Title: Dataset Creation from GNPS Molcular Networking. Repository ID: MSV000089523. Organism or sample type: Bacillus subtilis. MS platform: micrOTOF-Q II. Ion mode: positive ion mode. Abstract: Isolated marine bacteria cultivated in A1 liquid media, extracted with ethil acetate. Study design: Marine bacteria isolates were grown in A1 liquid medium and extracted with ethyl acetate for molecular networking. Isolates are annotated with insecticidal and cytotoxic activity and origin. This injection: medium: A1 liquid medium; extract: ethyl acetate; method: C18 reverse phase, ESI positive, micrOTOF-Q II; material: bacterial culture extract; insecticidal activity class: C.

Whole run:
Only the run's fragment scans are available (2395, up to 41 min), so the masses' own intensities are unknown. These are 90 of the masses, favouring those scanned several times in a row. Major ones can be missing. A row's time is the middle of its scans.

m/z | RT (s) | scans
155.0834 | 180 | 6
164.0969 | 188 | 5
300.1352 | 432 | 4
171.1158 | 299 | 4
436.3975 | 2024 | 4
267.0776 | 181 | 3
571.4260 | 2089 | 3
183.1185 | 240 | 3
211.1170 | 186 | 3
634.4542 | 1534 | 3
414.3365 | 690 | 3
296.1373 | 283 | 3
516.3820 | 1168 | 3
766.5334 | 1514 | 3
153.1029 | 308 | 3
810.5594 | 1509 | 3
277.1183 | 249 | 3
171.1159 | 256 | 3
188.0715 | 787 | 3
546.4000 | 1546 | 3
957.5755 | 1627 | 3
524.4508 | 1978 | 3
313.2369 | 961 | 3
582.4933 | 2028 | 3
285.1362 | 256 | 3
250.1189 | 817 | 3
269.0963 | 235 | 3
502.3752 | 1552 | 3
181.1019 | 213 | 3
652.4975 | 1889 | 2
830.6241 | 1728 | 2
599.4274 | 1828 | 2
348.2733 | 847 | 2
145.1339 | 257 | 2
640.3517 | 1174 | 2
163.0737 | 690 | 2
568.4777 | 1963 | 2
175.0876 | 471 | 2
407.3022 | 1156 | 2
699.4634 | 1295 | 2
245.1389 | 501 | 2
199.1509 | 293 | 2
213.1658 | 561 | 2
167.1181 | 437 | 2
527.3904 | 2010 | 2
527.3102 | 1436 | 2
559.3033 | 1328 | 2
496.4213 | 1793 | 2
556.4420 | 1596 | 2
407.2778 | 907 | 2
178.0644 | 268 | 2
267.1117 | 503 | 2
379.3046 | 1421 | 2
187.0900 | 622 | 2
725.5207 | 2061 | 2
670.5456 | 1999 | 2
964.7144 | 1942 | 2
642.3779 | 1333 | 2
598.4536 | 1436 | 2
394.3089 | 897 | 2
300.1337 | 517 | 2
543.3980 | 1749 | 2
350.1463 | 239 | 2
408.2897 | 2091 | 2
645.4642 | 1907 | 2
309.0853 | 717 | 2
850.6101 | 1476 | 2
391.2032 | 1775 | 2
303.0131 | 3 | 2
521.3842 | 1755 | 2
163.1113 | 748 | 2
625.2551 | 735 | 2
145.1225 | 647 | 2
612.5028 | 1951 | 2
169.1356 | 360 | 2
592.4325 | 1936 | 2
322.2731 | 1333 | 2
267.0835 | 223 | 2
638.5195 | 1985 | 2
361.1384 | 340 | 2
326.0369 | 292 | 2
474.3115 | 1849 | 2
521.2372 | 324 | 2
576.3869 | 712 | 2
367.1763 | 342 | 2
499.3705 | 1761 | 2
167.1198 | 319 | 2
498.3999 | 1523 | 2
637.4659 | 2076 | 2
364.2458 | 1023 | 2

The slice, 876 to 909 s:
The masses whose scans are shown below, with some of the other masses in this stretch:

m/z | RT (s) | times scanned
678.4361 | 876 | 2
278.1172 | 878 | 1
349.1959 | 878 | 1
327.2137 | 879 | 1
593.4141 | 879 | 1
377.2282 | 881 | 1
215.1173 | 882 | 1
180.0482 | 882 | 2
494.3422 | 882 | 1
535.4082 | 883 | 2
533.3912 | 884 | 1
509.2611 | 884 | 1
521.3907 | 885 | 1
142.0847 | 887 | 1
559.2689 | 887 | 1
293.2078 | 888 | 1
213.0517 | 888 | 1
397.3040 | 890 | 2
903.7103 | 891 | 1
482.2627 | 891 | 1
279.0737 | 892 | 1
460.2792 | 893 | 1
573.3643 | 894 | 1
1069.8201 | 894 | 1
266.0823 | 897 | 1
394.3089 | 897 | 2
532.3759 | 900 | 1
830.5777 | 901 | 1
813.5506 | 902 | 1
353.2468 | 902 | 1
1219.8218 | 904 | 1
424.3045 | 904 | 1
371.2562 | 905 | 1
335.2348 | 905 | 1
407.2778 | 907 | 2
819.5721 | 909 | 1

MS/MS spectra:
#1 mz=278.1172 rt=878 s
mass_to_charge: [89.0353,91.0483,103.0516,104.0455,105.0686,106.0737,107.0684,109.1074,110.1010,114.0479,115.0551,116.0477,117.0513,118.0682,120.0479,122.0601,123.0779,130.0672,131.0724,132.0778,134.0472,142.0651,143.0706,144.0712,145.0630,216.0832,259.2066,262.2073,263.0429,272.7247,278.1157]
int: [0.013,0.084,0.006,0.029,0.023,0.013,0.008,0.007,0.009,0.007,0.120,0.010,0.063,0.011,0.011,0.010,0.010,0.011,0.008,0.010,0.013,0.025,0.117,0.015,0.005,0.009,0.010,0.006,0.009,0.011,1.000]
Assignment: Best ion formula, uncertain: C18H16NO2+. Confidence 0.80.
Fragment ions: 105.0686 = C8H9+; 115.0551 = C9H7+; 116.0477 = C8H6N+; 122.0601 = C7H8NO+; 142.0651 = C10H8N+; 145.0630 = C10H9O+; 278.1157 = C18H16NO2+ precursor

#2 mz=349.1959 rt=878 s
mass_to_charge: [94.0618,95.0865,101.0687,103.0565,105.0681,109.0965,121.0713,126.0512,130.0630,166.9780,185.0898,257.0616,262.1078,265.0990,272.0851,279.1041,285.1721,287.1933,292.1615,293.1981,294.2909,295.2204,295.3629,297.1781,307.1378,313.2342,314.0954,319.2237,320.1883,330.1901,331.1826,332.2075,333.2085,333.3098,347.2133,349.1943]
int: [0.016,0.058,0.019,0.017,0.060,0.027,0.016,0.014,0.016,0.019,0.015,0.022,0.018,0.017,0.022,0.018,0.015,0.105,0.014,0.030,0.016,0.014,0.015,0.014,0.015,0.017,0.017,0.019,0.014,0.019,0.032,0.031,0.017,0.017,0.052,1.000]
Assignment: Neutral losses: H2O to 331.1826. Small ions: 101.0687 C4H9N2O+, 95.0865 C7H11+. Candidate ion formulas, none certain: C15H29N2O7+ 0.33. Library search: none.

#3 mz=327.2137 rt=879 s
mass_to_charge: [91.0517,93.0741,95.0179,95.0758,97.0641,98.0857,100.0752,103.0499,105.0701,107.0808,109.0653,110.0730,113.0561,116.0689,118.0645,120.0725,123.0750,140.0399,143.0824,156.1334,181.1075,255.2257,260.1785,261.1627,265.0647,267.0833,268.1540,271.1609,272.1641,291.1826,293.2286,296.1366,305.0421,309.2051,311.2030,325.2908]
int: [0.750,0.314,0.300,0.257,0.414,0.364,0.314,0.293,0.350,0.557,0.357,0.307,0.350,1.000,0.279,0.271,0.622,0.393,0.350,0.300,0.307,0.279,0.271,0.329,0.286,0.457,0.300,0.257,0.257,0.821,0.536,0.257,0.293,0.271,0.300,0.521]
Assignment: Small ions: 116.0689 C5H10NO2+, 105.0701 C8H9+. Formula: undetermined. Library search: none.

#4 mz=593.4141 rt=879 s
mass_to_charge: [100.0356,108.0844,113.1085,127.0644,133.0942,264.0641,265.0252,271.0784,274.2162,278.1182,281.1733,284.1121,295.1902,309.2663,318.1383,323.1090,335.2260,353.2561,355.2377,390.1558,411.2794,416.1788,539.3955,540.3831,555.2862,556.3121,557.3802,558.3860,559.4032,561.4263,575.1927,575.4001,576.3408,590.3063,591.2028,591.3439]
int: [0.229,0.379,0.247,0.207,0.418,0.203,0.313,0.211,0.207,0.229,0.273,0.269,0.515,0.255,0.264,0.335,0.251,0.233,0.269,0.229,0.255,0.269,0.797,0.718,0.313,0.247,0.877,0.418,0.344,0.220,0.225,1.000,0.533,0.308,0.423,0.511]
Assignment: Neutral losses: H2O to 575.4001. Small ions: 113.1085 C6H13N2+. Formula: undetermined. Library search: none.

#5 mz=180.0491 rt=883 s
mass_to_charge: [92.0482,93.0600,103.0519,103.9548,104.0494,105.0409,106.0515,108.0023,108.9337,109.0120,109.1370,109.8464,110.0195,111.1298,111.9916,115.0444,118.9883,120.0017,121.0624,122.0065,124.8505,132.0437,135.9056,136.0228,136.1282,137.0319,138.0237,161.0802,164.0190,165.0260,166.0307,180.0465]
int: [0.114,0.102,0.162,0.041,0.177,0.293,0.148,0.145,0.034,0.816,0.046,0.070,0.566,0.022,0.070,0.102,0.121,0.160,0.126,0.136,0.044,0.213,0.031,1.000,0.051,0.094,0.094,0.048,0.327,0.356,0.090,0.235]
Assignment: Neutral losses: CH4S to 132.0437. Small ions: 104.0494 C7H6N+. Formula: undetermined. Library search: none.

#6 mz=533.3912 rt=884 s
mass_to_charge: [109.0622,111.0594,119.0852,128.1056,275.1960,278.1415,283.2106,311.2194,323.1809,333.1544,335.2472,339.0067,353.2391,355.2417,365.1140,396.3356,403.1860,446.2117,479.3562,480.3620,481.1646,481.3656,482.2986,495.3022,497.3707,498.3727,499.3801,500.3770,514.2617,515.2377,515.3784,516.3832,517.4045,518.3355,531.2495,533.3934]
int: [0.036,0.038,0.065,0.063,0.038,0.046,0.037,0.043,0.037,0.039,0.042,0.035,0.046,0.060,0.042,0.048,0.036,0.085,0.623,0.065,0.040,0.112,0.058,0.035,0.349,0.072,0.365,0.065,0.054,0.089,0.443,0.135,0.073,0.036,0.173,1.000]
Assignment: Neutral losses: H2O to 515.3784, 2 H2O to 497.3707, 3 H2O to 479.3562. Formula: undetermined. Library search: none.

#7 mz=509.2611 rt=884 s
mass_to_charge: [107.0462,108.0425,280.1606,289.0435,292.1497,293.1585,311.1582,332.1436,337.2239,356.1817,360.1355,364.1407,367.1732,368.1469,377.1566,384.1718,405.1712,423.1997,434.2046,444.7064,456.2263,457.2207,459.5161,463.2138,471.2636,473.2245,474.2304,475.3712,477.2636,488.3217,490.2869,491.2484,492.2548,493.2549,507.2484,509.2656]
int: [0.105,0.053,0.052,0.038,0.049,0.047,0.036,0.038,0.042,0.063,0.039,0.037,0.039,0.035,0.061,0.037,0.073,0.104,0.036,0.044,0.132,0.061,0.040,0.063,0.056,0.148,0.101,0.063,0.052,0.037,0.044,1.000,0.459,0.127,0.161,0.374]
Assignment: Neutral losses: H2O to 491.2484. Candidate ion formulas, none certain: C29H37N2O6+ 0.11. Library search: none.

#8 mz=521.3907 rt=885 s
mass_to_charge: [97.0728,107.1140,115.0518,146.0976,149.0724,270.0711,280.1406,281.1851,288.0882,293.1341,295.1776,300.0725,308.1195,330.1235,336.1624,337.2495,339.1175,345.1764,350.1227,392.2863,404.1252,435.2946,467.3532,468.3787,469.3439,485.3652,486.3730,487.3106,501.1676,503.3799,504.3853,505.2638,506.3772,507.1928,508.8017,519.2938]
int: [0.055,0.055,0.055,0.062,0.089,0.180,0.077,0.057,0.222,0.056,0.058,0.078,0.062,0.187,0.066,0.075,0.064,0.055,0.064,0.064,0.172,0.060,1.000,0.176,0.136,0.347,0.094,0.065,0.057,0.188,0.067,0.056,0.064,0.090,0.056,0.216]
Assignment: Neutral losses: H2O to 503.3799, 2 H2O to 485.3652, 3 H2O to 467.3532. Formula: undetermined. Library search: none.

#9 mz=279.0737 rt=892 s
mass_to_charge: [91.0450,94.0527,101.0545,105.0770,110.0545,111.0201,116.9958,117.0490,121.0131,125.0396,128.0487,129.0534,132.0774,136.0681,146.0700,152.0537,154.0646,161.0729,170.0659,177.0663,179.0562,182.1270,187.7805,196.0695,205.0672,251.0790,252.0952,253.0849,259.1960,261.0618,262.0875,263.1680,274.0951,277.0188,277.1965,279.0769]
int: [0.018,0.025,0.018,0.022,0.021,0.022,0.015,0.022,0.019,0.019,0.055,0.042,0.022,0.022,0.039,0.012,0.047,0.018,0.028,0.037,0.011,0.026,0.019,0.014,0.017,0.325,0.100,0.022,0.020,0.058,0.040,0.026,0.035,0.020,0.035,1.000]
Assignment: Neutral losses: H2O to 261.0618, CO to 251.0790. Formula: undetermined. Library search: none.

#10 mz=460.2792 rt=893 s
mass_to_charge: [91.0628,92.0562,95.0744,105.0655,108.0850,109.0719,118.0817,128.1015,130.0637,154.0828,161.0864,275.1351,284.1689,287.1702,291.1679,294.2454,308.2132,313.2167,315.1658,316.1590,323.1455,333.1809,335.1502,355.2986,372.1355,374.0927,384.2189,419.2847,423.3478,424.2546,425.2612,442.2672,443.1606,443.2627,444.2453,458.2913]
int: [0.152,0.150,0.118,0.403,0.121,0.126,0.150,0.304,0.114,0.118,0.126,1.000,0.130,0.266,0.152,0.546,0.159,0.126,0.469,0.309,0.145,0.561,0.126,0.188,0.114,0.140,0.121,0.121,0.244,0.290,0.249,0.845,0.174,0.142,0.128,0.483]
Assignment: [M+H]+ of C25H37N3O5, probably BW A868C, O=C(O)CCCCCCC1C(=O)N(Cc2ccccc2)C(=O)N1NCC(O)C1CCCCC1. Confidence 0.72.
Chance of each structure for C25H37N3O5 [M+H]+: BW A868C, O=C(O)CCCCCCC1C(=O)N(Cc2ccccc2)C(=O)N1NCC(O)C1CCCCC1 0.72; something else 0.28
Fragment ions: 105.0655 = C3H9N2O2+; 130.0637 = C9H8N+; 154.0828 = C3H12N3O4+; 275.1351 = C15H19N2O3+; 291.1679 = C16H23N2O3+; 313.2167 = C21H29O2+; 315.1658 = C18H23N2O3+; 384.2189 = C23H30NO4+; 424.2546 = C25H34N3O3+; 442.2672 = C25H36N3O4+; 444.2453 = C24H34N3O5+

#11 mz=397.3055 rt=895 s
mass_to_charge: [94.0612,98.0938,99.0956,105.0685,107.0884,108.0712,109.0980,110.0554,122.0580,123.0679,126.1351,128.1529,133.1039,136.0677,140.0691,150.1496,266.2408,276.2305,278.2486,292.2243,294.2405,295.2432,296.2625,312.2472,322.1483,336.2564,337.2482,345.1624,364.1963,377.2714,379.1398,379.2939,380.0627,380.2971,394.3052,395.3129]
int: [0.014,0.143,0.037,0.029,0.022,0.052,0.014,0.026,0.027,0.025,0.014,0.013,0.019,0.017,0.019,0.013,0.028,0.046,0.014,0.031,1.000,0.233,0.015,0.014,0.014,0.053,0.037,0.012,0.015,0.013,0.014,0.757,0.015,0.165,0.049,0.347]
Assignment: Best ion formula, uncertain: C22H41N2O4+. Confidence 0.58.
Fragment ions: 276.2305 = C18H30NO+; 294.2405 = C18H32NO2+; 379.2939 = C22H39N2O3+

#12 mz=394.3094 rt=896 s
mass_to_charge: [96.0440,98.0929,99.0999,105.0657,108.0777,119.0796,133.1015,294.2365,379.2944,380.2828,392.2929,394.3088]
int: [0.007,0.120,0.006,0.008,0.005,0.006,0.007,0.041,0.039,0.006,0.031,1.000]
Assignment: The ion is C27H40NO+. A better scan would help confirm this.

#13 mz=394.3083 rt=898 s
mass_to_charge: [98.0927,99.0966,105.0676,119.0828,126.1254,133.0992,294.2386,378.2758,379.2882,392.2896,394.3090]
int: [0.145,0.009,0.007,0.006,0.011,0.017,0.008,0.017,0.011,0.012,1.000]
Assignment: C27H40NO+; most likely C27H39NO as [M+H]+. No structure assigned.

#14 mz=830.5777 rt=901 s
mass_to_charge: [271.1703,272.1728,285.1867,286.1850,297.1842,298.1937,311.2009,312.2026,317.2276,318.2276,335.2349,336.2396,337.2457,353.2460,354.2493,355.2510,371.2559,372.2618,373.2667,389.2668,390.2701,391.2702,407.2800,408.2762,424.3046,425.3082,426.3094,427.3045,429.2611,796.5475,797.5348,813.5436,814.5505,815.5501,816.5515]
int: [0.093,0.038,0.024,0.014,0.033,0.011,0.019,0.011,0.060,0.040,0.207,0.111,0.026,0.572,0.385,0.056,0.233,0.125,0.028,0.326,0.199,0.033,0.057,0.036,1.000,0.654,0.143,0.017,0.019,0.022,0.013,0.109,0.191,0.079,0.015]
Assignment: The ion is C48H80NO10+. Another ion of the same compound would help confirm this. Confidence 0.93.
Fragment ions: 271.1703 = C18H23O2+; 318.2276 = C16H32NO5+; 335.2349 = C24H31O+; 336.2396 = C16H34NO6+; 353.2460 = C24H33O2+; 354.2493 = C16H36NO7+; 371.2559 = C24H35O3+; 389.2668 = C24H37O4+; 424.3046 = C24H42NO5+; 425.3082 = C21H45O8+; 813.5436 = C48H77O10+; 814.5505 = C47H76NO10+

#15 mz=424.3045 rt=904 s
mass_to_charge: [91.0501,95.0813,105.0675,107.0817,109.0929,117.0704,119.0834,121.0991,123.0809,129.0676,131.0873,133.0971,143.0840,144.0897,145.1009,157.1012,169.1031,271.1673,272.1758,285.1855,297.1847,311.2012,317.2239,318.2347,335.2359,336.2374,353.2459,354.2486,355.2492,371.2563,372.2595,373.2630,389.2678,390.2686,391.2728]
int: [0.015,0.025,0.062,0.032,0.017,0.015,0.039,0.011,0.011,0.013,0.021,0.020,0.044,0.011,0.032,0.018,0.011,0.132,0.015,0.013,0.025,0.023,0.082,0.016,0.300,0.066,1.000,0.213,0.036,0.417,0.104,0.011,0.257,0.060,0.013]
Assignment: Likely 7-Ketodeoxycholic acid, CC(CCC(=O)O)C1CCC2C3C(=O)CC4CC(O)CCC4(C)C3CC(O)C12C or a close isomer (C24H38O5, [M+NH4]+). Confidence 0.85.
Chance of each structure for C24H38O5 [M+NH4]+: 7-Ketodeoxycholic acid, CC(CCC(=O)O)C1CCC2C3C(=O)CC4CC(O)CCC4(C)C3CC(O)C12C 0.47; something else 0.53
Fragment ions: 143.0840 = C11H11+; 335.2359 = C24H31O+; 353.2459 = C24H33O2+; 371.2563 = C24H35O3+; 389.2678 = C24H37O4+

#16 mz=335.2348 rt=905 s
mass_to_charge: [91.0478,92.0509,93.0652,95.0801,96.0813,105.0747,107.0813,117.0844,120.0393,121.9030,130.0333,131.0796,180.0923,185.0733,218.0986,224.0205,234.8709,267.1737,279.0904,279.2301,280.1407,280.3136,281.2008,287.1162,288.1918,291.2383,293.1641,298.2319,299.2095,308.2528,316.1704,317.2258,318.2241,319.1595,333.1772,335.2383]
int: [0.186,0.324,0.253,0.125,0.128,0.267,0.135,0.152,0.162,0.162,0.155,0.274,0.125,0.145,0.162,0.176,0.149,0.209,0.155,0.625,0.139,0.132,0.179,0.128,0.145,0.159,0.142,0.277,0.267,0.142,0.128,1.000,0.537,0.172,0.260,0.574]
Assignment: Neutral losses: 2 H2O to 299.2095, 3 H2O to 281.2008. Small ions: 131.0796 C5H11N2O2+, 96.0813 C6H10N+. Formula: undetermined. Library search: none.

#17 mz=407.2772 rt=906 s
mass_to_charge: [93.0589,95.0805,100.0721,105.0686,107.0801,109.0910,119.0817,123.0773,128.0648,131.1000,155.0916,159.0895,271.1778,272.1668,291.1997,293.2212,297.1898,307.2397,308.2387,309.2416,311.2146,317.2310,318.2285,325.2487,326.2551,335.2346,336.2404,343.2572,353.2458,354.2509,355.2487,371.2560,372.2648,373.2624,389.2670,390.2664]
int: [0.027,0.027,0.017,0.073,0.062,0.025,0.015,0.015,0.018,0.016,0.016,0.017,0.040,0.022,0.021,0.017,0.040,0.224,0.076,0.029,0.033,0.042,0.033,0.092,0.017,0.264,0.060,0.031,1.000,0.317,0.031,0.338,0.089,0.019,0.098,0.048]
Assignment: Appears at about the same time as scan 15, and the two masses fit one molecule, C24H38O5, as [M+NH4]+ there and [M+H]+ here. From this scan alone: Tentatively 3-alpha-7-beta-12-keto, CC(CCC(=O)O)C1CCC2C3C(O)CC4CC(O)CCC4(C)C3CC(=O)C12C (C24H38O5, [M+H]+). Confidence 0.62. Likely class: Steroids and steroid derivatives.
Chance of each structure for C24H38O5 [M+H]+: 3-alpha-7-beta-12-keto, CC(CCC(=O)O)C1CCC2C3C(O)CC4CC(O)CCC4(C)C3CC(=O)C12C 0.62; 3alpha,12beta-Dihydroxy-11-oxo-5beta-cholan-24-oic Acid, CC(CCC(=O)O)C1CCC2C3CCC4CC(O)CCC4(C)C3C(=O)C(O)C12C 0.04; 3alpha,9alpha-Dihydroxy-11-oxo-5beta-cholan-24-oic Acid, CC(CCC(=O)O)C1CCC2C3CCC4CC(O)CCC4(C)C3(O)C(=O)CC12C 0.03; CC(CCC(=O)O)C1CCC2C3C(O)C(=O)C4CC(O)CCC4(C)C3CCC12C 0.03; something else 0.28
Fragment ions: 105.0686 = C8H9+; 307.2397 = C23H31+; 317.2310 = C17H33O5+; 325.2487 = C23H33O+; 335.2346 = C24H31O+; 353.2458 = C24H33O2+; 371.2560 = C24H35O3+; 389.2670 = C24H37O4+

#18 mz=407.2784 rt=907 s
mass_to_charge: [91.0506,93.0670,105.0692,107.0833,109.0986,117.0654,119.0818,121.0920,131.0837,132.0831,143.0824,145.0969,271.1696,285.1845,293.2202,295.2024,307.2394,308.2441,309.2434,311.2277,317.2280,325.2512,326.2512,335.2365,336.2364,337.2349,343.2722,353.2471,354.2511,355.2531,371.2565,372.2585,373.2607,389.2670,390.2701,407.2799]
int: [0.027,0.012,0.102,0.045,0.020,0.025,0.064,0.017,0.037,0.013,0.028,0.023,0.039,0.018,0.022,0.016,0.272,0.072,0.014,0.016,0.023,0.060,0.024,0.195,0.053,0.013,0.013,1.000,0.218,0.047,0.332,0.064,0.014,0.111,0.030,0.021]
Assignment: Comes out with scan 15, and the two masses fit one molecule, C24H38O5, as [M+NH4]+ there and [M+H]+ here. Going by this scan only: Tentatively 3-alpha-7-beta-12-keto, CC(CCC(=O)O)C1CCC2C3C(O)CC4CC(O)CCC4(C)C3CC(=O)C12C (C24H38O5, [M+H]+). Confidence 0.63.
Chance of each structure for C24H38O5 [M+H]+: 3-alpha-7-beta-12-keto, CC(CCC(=O)O)C1CCC2C3C(O)CC4CC(O)CCC4(C)C3CC(=O)C12C 0.63; 3alpha,12beta-Dihydroxy-11-oxo-5beta-cholan-24-oic Acid, CC(CCC(=O)O)C1CCC2C3CCC4CC(O)CCC4(C)C3C(=O)C(O)C12C 0.04; 3alpha,9alpha-Dihydroxy-11-oxo-5beta-cholan-24-oic Acid, CC(CCC(=O)O)C1CCC2C3CCC4CC(O)CCC4(C)C3(O)C(=O)CC12C 0.03; CC(CCC(=O)O)C1CCC2C3C(O)C(=O)C4CC(O)CCC4(C)C3CCC12C 0.03; something else 0.27
Fragment ions: 105.0692 = C8H9+; 107.0833 = C8H11+; 307.2394 = C23H31+; 325.2512 = C23H33O+; 335.2365 = C24H31O+; 353.2471 = C24H33O2+; 371.2565 = C24H35O3+; 389.2670 = C24H37O4+; 407.2799 = C24H39O5+ precursor

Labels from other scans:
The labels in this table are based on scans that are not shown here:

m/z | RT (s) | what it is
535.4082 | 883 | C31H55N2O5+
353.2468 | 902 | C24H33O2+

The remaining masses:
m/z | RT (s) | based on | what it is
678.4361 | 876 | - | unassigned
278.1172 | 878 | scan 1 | tentatively C18H16NO2+
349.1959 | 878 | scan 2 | unassigned
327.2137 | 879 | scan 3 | unassigned
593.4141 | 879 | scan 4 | unassigned
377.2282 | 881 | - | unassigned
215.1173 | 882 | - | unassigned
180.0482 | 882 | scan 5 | unassigned
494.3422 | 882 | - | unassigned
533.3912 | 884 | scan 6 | unassigned
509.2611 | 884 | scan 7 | unassigned
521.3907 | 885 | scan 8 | unassigned
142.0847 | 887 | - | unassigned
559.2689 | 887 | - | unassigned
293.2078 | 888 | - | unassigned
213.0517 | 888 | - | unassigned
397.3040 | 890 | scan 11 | tentatively C22H41N2O4+
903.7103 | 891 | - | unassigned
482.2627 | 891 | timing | probably [M+Na]+ of the molecule that gives 460.2792 (likely BW A868C)
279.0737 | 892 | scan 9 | unassigned
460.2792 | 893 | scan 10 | likely BW A868C, C25H37N3O5 [M+H]+
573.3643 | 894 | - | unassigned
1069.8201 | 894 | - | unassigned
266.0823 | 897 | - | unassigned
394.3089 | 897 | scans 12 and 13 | probably C27H39NO [M+H]+
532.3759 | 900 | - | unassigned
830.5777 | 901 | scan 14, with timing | probably [2M+NH4]+ of the molecule that gives 424.3045 (likely 7-Ketodeoxycholic acid or an isomer)
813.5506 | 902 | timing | probably [2M+H]+ of the molecule that gives 424.3045 (likely 7-Ketodeoxycholic acid or an isomer)
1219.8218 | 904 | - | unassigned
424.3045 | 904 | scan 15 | likely 7-Ketodeoxycholic acid or an isomer, C24H38O5 [M+NH4]+
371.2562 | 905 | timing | probably [M+H-2H2O]+ of the molecule that gives 424.3045 (likely 7-Ketodeoxycholic acid or an isomer)
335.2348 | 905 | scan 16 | unassigned
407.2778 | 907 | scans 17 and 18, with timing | tentatively 3-alpha-7-beta-12-keto, C24H38O5 [M+H]+, though it may just be [M+H]+ of the molecule that gives 424.3045 (likely 7-Ketodeoxycholic acid or an isomer)
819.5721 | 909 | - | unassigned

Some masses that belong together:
- At 893 s, 2 masses probably come from one molecule, likely BW A868C (C25H37N3O5): 460.2792 [M+H]+ and 482.2627 [M+Na]+.
- At 904 s, 4 masses probably come from one molecule, likely 7-Ketodeoxycholic acid or an isomer (C24H38O5): 424.3045 [M+NH4]+, 371.2562 [M+H-2H2O]+, 813.5506 [2M+H]+ and 830.5777 [2M+NH4]+.